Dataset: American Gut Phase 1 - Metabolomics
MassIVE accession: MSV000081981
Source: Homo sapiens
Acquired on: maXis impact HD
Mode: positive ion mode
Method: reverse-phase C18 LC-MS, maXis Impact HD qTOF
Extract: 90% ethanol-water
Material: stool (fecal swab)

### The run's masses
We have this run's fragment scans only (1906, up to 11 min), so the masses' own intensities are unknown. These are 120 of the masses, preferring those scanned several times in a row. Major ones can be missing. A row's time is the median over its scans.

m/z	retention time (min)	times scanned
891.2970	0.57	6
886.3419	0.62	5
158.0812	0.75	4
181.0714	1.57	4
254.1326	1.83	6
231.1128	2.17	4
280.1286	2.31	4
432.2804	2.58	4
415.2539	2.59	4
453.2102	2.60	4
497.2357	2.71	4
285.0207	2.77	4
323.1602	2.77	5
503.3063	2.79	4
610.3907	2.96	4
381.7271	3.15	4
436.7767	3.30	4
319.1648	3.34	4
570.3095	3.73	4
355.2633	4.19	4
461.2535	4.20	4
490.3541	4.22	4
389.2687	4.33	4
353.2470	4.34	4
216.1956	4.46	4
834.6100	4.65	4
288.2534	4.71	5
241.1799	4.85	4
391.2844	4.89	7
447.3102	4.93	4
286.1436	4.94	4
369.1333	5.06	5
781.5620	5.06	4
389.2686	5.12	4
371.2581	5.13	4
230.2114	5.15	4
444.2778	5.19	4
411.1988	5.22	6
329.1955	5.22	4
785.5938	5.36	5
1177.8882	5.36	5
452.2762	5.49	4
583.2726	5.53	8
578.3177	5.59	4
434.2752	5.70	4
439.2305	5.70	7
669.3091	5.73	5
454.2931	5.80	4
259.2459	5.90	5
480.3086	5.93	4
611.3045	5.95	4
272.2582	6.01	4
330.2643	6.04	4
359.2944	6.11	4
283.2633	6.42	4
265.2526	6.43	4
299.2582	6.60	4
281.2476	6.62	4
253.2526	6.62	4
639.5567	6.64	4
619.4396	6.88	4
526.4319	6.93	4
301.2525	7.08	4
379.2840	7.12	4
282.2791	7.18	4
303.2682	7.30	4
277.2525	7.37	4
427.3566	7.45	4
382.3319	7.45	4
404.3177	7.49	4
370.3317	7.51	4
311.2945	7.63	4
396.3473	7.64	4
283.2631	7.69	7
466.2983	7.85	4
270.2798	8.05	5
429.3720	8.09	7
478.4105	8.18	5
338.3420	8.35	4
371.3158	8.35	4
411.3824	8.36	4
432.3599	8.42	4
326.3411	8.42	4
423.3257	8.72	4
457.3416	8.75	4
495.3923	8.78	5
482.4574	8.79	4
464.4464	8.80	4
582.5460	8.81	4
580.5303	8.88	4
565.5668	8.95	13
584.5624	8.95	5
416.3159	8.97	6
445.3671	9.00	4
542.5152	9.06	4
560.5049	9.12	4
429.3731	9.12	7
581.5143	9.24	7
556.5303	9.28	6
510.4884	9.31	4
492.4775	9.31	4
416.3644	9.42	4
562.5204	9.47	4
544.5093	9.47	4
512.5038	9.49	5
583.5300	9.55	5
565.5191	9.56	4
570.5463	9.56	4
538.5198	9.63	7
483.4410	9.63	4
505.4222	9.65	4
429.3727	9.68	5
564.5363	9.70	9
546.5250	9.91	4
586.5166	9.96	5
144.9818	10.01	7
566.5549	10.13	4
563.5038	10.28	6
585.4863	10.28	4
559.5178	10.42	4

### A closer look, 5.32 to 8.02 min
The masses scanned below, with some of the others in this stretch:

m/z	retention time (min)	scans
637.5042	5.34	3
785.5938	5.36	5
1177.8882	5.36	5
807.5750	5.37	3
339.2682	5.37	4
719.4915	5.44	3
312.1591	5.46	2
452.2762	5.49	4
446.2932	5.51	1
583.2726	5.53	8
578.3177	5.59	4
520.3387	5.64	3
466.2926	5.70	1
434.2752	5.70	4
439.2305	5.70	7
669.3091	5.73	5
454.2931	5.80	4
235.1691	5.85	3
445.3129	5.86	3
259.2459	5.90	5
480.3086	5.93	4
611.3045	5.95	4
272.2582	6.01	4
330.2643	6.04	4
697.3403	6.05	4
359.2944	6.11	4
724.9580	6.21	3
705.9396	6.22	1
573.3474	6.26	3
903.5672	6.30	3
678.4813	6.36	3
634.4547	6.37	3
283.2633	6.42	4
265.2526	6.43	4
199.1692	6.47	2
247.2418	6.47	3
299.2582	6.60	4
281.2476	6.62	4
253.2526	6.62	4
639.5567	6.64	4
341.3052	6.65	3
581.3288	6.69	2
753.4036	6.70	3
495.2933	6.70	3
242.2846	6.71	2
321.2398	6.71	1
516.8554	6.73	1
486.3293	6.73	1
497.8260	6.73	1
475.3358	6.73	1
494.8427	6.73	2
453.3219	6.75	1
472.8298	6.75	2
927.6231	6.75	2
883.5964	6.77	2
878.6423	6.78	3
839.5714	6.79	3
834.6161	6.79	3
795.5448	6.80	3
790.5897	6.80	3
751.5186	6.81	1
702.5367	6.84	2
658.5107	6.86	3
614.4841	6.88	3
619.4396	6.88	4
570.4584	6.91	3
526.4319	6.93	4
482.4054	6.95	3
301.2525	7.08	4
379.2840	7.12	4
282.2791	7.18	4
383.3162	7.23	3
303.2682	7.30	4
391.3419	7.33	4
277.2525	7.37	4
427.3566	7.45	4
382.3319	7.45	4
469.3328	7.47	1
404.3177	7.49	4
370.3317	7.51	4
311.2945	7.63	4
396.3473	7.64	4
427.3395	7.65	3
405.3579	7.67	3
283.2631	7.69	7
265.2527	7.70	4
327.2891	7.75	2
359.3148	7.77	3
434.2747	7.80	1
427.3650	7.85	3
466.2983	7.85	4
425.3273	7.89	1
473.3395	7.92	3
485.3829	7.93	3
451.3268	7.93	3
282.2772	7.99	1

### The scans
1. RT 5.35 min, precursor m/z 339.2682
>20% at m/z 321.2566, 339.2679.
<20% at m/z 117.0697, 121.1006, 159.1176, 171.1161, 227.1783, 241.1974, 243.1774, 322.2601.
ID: Neutral losses: H2O to 321.2566. Assigned ions: 321.2566 C24H33+, 227.1783 C17H23+, 171.1161 C13H15+, 121.1006 C9H13+. Best ion formula, uncertain: C24H35O+.
Possible structures for C24H34O [M+H]+ (probability):
- CC12CCC3C(CCC4CC(=C5C=CC=C5)CCC43C)C1CCC2O 7%
- C=C1CC2C3C(CC)CC4=CC(=O)CCC4C3CCC2(C)C1C=CC 4%
- other 89%

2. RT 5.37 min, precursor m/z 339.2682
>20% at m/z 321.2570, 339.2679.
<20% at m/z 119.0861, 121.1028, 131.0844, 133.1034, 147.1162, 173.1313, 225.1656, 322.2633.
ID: Neutral losses: H2O to 321.2570. Peaks explained: 321.2570 C24H33+, 173.1313 C13H17+, 147.1162 C11H15+. Best ion formula, uncertain: C24H35O+.
Possible structures (probability):
- CC12CCC3C(CCC4CC(=C5C=CC=C5)CCC43C)C1CCC2O as [M+H]+ 6%
- CC#CC(C)(O)C1CCC2C3CC=C4CC(O)CCC4(C)C3CCC21C as [M+H-H2O]+ 5%
- other 89%

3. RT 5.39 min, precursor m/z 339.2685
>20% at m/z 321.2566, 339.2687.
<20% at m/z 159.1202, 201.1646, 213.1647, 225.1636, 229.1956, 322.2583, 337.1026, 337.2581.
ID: Neutral losses: H2O to 321.2566. Best ion formula, uncertain: C24H35O+.

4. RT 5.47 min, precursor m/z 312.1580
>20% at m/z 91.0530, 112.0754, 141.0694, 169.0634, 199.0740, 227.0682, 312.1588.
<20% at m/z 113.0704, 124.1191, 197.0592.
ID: Ion formula C19H22NO3+; adduct and structure open. A better scan would help confirm this.

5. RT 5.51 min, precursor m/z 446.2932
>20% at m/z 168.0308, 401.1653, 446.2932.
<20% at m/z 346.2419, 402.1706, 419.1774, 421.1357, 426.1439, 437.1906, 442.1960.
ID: Unknown.

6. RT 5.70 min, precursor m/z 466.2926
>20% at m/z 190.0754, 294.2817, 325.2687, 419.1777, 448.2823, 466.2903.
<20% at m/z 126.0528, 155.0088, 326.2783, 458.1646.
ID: Neutral losses: H2O to 448.2823. Ion formula C22H45NO7P+; adduct and structure open.

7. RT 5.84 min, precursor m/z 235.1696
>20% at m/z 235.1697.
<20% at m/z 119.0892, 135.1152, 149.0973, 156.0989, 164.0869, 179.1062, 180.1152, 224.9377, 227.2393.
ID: Neutral losses: C4H8 to 179.1062. Best ion formula, uncertain: C15H23O2+.

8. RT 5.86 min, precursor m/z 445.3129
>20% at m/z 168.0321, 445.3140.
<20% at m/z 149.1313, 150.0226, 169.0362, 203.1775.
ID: Best ion formula, uncertain: C22H46NaO7+. Another ion of the same compound would help confirm this.

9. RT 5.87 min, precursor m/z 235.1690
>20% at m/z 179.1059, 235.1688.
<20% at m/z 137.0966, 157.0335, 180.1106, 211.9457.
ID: Neutral losses: C4H8 to 179.1059. Peaks explained: 179.1059 C11H15O2+, 137.0966 C9H13O+. [M+H]+ of C15H22O2, probably 3,5-Ditert-butyl-4-hydroxybenzaldehyde, CC(C)(C)c1cc(C=O)cc(C(C)(C)C)c1O.
Possible structures for C15H22O2 [M+H]+ (probability):
- 3,5-Ditert-butyl-4-hydroxybenzaldehyde, CC(C)(C)c1cc(C=O)cc(C(C)(C)C)c1O 79%
- 3,5-Di-tert-butylsalicylaldehyde, CC(C)(C)c1cc(C=O)c(O)c(C(C)(C)C)c1 12%
- other 9%

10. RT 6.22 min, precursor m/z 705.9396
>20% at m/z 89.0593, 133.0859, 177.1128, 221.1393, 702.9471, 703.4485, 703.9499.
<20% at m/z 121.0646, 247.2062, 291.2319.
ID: Small ions: 133.0859 C6H13O3+, 121.0646 C8H9O+, 89.0593 C4H9O2+. Often a marker: 133.0859 (polyethylene glycol unit), 89.0593 (polyethylene glycol unit); isomers are possible.

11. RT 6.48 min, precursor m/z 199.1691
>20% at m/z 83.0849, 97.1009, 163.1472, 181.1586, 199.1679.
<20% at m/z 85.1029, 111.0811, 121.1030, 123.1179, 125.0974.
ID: Neutral losses: H2O to 181.1586, 2 H2O to 163.1472. Tentatively gamma-Dodecalactone, CCCCCCCCC1CCC(=O)O1 or a related isomer (C12H22O2, [M+H]+). Class: Lactones. A better scan would help confirm this.

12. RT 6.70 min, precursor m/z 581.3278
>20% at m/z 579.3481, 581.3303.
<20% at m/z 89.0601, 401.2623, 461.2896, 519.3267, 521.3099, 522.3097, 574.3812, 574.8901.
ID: Neutral losses: C6H12O6 to 401.2623. Best ion formula, uncertain: C29H50NaO10+. A better scan would help confirm this.

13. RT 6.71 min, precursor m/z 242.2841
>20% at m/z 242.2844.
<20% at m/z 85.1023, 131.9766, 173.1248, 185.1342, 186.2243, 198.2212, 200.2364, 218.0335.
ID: Neutral losses: C3H6 to 200.2364. Ion formula C16H36N+; adduct and structure open.

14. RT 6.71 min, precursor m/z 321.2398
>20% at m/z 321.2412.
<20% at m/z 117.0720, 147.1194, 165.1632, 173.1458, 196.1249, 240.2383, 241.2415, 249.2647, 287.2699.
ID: Best ion formula, uncertain: C18H34NaO3+. A better scan would help confirm this.

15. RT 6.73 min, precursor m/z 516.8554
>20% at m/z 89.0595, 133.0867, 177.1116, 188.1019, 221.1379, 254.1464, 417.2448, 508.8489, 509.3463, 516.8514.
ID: Small ions: 89.0595 C4H9O2+. Often a marker: 89.0595 (polyethylene glycol unit); isomers are possible.

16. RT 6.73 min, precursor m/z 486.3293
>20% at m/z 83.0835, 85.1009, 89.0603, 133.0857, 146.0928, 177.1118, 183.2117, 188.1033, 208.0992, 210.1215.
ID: Small ions: 133.0857 C6H13O3+, 85.1009 C6H13+. Often a marker: 133.0857 (polyethylene glycol unit); isomers are possible.

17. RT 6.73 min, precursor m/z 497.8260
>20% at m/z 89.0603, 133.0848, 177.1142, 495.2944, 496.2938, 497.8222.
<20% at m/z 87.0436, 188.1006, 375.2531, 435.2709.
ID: Small ions: 87.0436 C4H7O2+.

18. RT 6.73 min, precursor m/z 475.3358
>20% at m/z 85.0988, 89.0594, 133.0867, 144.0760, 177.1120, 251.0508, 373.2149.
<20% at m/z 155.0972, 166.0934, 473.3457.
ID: Small ions: 144.0760 C5H10N3O2+, 89.0594 C4H9O2+. Often a marker: 89.0594 (polyethylene glycol unit); isomers are possible.

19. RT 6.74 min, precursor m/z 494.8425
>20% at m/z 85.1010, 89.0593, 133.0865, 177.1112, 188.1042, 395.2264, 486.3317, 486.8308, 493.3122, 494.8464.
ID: Small ions: 89.0593 C4H9O2+, 85.1010 C6H13+. Often a marker: 89.0593 (polyethylene glycol unit); isomers are possible.

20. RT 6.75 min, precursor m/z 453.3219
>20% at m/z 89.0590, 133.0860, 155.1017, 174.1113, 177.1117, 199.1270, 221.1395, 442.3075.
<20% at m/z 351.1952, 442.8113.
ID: Small ions: 133.0860 C6H13O3+, 89.0590 C4H9O2+. Often a marker: 133.0860 (polyethylene glycol unit), 89.0590 (polyethylene glycol unit); isomers are possible. Formula candidates: C26H45O6+ 0.16.

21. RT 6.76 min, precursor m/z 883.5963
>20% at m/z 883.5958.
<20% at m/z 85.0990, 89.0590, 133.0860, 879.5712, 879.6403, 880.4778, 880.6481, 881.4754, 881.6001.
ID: Best ion formula, uncertain: C43H88NaO16+. Another ion of the same compound would help confirm this.

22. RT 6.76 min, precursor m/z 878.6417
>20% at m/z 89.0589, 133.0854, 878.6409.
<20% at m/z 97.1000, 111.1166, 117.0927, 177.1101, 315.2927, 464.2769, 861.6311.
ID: Best ion formula, uncertain: C43H92NO16+.

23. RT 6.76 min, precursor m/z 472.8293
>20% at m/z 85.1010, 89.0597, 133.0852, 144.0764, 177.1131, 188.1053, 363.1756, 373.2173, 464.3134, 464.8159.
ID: Small ions: 144.0764 C5H10N3O2+, 89.0597 C4H9O2+, 85.1010 C6H13+. Often a marker: 89.0597 (polyethylene glycol unit); isomers are possible.

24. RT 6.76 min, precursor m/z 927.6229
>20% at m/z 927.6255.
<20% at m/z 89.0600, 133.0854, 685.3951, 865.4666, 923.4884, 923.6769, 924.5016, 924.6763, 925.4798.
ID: Small ions: 133.0854 C6H13O3+, 89.0600 C4H9O2+.

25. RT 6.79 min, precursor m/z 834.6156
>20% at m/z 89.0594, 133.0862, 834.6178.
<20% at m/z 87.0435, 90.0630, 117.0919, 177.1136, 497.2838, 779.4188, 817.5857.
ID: Neutral losses: NH3 to 817.5857. Best ion formula, uncertain: C41H88NO15+. A better scan would help confirm this.

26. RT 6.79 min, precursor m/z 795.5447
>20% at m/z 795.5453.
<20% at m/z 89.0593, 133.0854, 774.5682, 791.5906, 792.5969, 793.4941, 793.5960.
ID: Ion formula C39H80NaO14+; adduct and structure open. Another ion of the same compound would help confirm this.

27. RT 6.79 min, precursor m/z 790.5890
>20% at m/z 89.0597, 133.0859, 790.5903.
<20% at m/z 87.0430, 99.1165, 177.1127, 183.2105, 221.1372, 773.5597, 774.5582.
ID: Neutral losses: NH3 to 773.5597. C39H84NO14+; most likely C39H80O14 as [M+NH4]+. No structure assigned. Class: Organooxygen compounds.
Possible structures for C39H80O14 [M+NH4]+ (probability):
- CCCCCCCCCCCCCOCCOCCOCCOCCOCCOCCOCCOCCOCCOCCOCCOCCOCCO 37%
- CC(C)CCCCCCCCCCOCCOCCOCCOCCOCCOCCOCCOCCOCCOCCOCCOCCOCCO 6%
- other 57%

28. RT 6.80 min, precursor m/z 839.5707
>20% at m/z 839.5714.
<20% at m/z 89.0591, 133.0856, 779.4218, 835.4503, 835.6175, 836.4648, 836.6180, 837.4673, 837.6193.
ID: Best ion formula, uncertain: C41H84NaO15+. Another ion of the same compound would help confirm this.

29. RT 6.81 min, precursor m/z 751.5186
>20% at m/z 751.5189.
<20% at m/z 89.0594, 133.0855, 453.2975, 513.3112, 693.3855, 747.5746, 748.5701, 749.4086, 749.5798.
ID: Ion formula C37H76NaO13+; adduct and structure open. Another ion of the same compound would help confirm this.

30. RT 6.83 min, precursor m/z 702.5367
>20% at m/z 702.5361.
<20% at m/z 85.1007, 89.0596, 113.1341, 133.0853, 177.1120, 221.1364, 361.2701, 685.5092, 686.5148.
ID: Neutral losses: NH3 to 685.5092. Best ion formula, uncertain: C35H76NO12+. A better scan would help confirm this.
Possible structures for C35H72O12 [M+NH4]+ (probability):
- CCCCCCCCCCCCCOCCOCCOCCOCCOCCOCCOCCOCCOCCOCCOCCO 13%
- other 87%

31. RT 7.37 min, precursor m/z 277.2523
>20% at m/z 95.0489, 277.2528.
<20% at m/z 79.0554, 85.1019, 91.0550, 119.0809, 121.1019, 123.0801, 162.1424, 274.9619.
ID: Ion formula C19H33O+; adduct and structure open. A better scan would help confirm this.
Possible structures for C19H32O [M+H]+ (probability):
- 2-pentadec-14-enylfuran, C=CCCCCCCCCCCCCCc1ccco1 10%
- other 90%

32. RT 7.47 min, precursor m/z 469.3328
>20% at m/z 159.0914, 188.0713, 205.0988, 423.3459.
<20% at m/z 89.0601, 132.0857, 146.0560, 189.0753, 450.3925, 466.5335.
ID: Small ions: 159.0914 C10H11N2+, 89.0601 C4H9O2+. Often a marker: 159.0914 (tryptophan immonium); isomers are possible.

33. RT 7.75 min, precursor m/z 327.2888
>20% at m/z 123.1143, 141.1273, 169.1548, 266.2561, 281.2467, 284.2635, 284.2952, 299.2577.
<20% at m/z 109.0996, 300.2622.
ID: Neutral losses: C2H4 to 299.2577, C2H6O to 281.2467. Best ion formula, uncertain: C20H39O3+. Much of the strong signal is not assigned to this ion.

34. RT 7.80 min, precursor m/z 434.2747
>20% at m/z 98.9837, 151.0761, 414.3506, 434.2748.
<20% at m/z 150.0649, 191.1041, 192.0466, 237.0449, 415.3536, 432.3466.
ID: No confident match or formula.

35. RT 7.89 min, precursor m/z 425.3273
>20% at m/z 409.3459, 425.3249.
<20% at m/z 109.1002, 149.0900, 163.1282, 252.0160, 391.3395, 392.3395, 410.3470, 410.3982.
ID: Neutral losses: H2S to 391.3395.

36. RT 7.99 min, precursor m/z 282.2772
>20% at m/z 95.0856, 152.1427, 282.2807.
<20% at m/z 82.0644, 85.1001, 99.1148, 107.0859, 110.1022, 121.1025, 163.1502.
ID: Small ions: 152.1427 C10H18N+, 82.0644 C5H8N+.

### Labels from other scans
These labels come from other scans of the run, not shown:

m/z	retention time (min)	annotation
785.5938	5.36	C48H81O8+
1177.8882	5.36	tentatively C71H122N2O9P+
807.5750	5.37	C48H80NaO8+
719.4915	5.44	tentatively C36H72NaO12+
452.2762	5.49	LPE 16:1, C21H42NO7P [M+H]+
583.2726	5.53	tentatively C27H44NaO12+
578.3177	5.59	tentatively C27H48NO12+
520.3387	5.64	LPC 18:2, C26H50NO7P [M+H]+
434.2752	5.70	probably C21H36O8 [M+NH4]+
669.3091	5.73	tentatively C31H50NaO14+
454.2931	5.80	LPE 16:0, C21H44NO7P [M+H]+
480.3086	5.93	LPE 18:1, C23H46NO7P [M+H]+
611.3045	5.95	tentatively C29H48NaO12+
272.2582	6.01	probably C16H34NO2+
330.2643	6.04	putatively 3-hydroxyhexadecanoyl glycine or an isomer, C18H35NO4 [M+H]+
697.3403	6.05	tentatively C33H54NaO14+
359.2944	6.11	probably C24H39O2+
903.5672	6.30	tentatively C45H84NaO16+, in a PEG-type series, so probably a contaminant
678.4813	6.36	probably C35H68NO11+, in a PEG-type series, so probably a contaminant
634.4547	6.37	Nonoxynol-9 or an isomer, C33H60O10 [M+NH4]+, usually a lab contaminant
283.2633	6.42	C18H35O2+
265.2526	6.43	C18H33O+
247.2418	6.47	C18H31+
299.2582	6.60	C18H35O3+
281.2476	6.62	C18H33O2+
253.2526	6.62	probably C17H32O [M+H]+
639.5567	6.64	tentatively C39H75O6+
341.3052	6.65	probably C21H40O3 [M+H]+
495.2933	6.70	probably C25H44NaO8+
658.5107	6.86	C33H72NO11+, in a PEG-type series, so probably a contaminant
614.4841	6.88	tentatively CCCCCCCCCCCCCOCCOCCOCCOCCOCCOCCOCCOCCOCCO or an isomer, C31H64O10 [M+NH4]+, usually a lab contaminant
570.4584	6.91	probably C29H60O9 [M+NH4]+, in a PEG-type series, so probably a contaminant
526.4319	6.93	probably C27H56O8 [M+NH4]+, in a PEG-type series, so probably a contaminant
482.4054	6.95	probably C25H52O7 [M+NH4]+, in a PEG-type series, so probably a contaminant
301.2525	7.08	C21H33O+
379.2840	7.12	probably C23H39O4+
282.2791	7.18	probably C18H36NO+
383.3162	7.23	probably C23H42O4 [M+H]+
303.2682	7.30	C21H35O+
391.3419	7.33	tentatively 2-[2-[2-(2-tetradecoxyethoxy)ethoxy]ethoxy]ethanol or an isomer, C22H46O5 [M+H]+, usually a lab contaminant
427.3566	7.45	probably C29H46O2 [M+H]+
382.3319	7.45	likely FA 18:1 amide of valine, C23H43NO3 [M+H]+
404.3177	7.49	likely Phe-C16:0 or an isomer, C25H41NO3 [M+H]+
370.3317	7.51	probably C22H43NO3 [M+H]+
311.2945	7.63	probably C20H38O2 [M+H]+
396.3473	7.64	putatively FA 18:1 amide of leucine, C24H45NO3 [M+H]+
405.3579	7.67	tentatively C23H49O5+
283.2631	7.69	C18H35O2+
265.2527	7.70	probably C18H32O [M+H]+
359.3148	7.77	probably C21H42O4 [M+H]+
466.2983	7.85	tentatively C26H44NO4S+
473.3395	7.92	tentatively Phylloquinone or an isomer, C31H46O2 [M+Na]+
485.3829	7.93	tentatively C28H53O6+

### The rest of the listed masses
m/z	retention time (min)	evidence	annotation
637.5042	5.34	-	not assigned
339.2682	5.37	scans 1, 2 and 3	tentatively C24H35O+
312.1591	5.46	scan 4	probably C19H22NO3+
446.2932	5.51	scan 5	not assigned
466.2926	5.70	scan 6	probably C22H45NO7P+
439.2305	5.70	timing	probably [M+Na]+ of the molecule that gives 434.2752 (C21H36O8)
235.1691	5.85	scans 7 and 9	likely 3,5-Ditert-butyl-4-hydroxybenzaldehyde, C15H22O2 [M+H]+, usually a lab contaminant
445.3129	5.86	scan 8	tentatively C22H46NaO7+
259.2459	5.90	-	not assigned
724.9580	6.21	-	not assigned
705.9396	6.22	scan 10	not assigned
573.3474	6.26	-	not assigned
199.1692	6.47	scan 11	tentatively gamma-Dodecalactone or an isomer, C12H22O2 [M+H]+
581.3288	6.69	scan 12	tentatively C29H50NaO10+
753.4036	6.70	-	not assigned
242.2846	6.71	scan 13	probably C16H36N+
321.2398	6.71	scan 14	tentatively C18H34NaO3+
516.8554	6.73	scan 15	not assigned
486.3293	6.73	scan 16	not assigned
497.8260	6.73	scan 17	not assigned
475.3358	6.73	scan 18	not assigned
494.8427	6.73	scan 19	not assigned
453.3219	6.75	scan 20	not assigned
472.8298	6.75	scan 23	not assigned
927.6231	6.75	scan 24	not assigned
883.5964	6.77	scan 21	tentatively C43H88NaO16+
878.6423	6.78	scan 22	tentatively C43H92NO16+, in a PEG-type series, so probably a contaminant
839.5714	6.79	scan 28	tentatively C41H84NaO15+
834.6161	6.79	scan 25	tentatively C41H88NO15+, in a PEG-type series, so probably a contaminant
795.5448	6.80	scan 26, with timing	probably [M+Na]+ of the molecule that gives 790.5897 (C39H80O14), in a PEG-type series, so probably a contaminant
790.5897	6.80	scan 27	probably C39H80O14 [M+NH4]+, in a PEG-type series, so probably a contaminant
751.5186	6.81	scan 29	probably C37H76NaO13+
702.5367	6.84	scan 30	tentatively C35H76NO12+, in a PEG-type series, so probably a contaminant
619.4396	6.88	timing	probably [M+Na]+ of the molecule that gives 614.4841 (tentatively CCCCCCCCCCCCCOCCOCCOCCOCCOCCOCCOCCOCCOCCO or an isomer), usually a lab contaminant
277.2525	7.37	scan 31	probably C19H33O+
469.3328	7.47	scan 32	not assigned
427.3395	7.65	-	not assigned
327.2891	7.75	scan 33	tentatively C20H39O3+ (the spectrum may be mixed)
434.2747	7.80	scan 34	not assigned
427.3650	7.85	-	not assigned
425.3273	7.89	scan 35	not assigned
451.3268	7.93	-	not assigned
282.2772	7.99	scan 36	not assigned

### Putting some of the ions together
- At 5.70 min, 2 masses probably come from one molecule, C21H36O8: 434.2752 [M+NH4]+ and 439.2305 [M+Na]+.
- At 6.80 min, 2 masses probably come from one molecule, C39H80O14, in a PEG-type series, so probably a contaminant: 790.5897 [M+NH4]+ and 795.5448 [M+Na]+.
- At 6.88 min, 2 masses probably come from one molecule, tentatively CCCCCCCCCCCCCOCCOCCOCCOCCOCCOCCOCCOCCOCCO or an isomer (C31H64O10), usually a lab contaminant: 614.4841 [M+NH4]+ and 619.4396 [M+Na]+.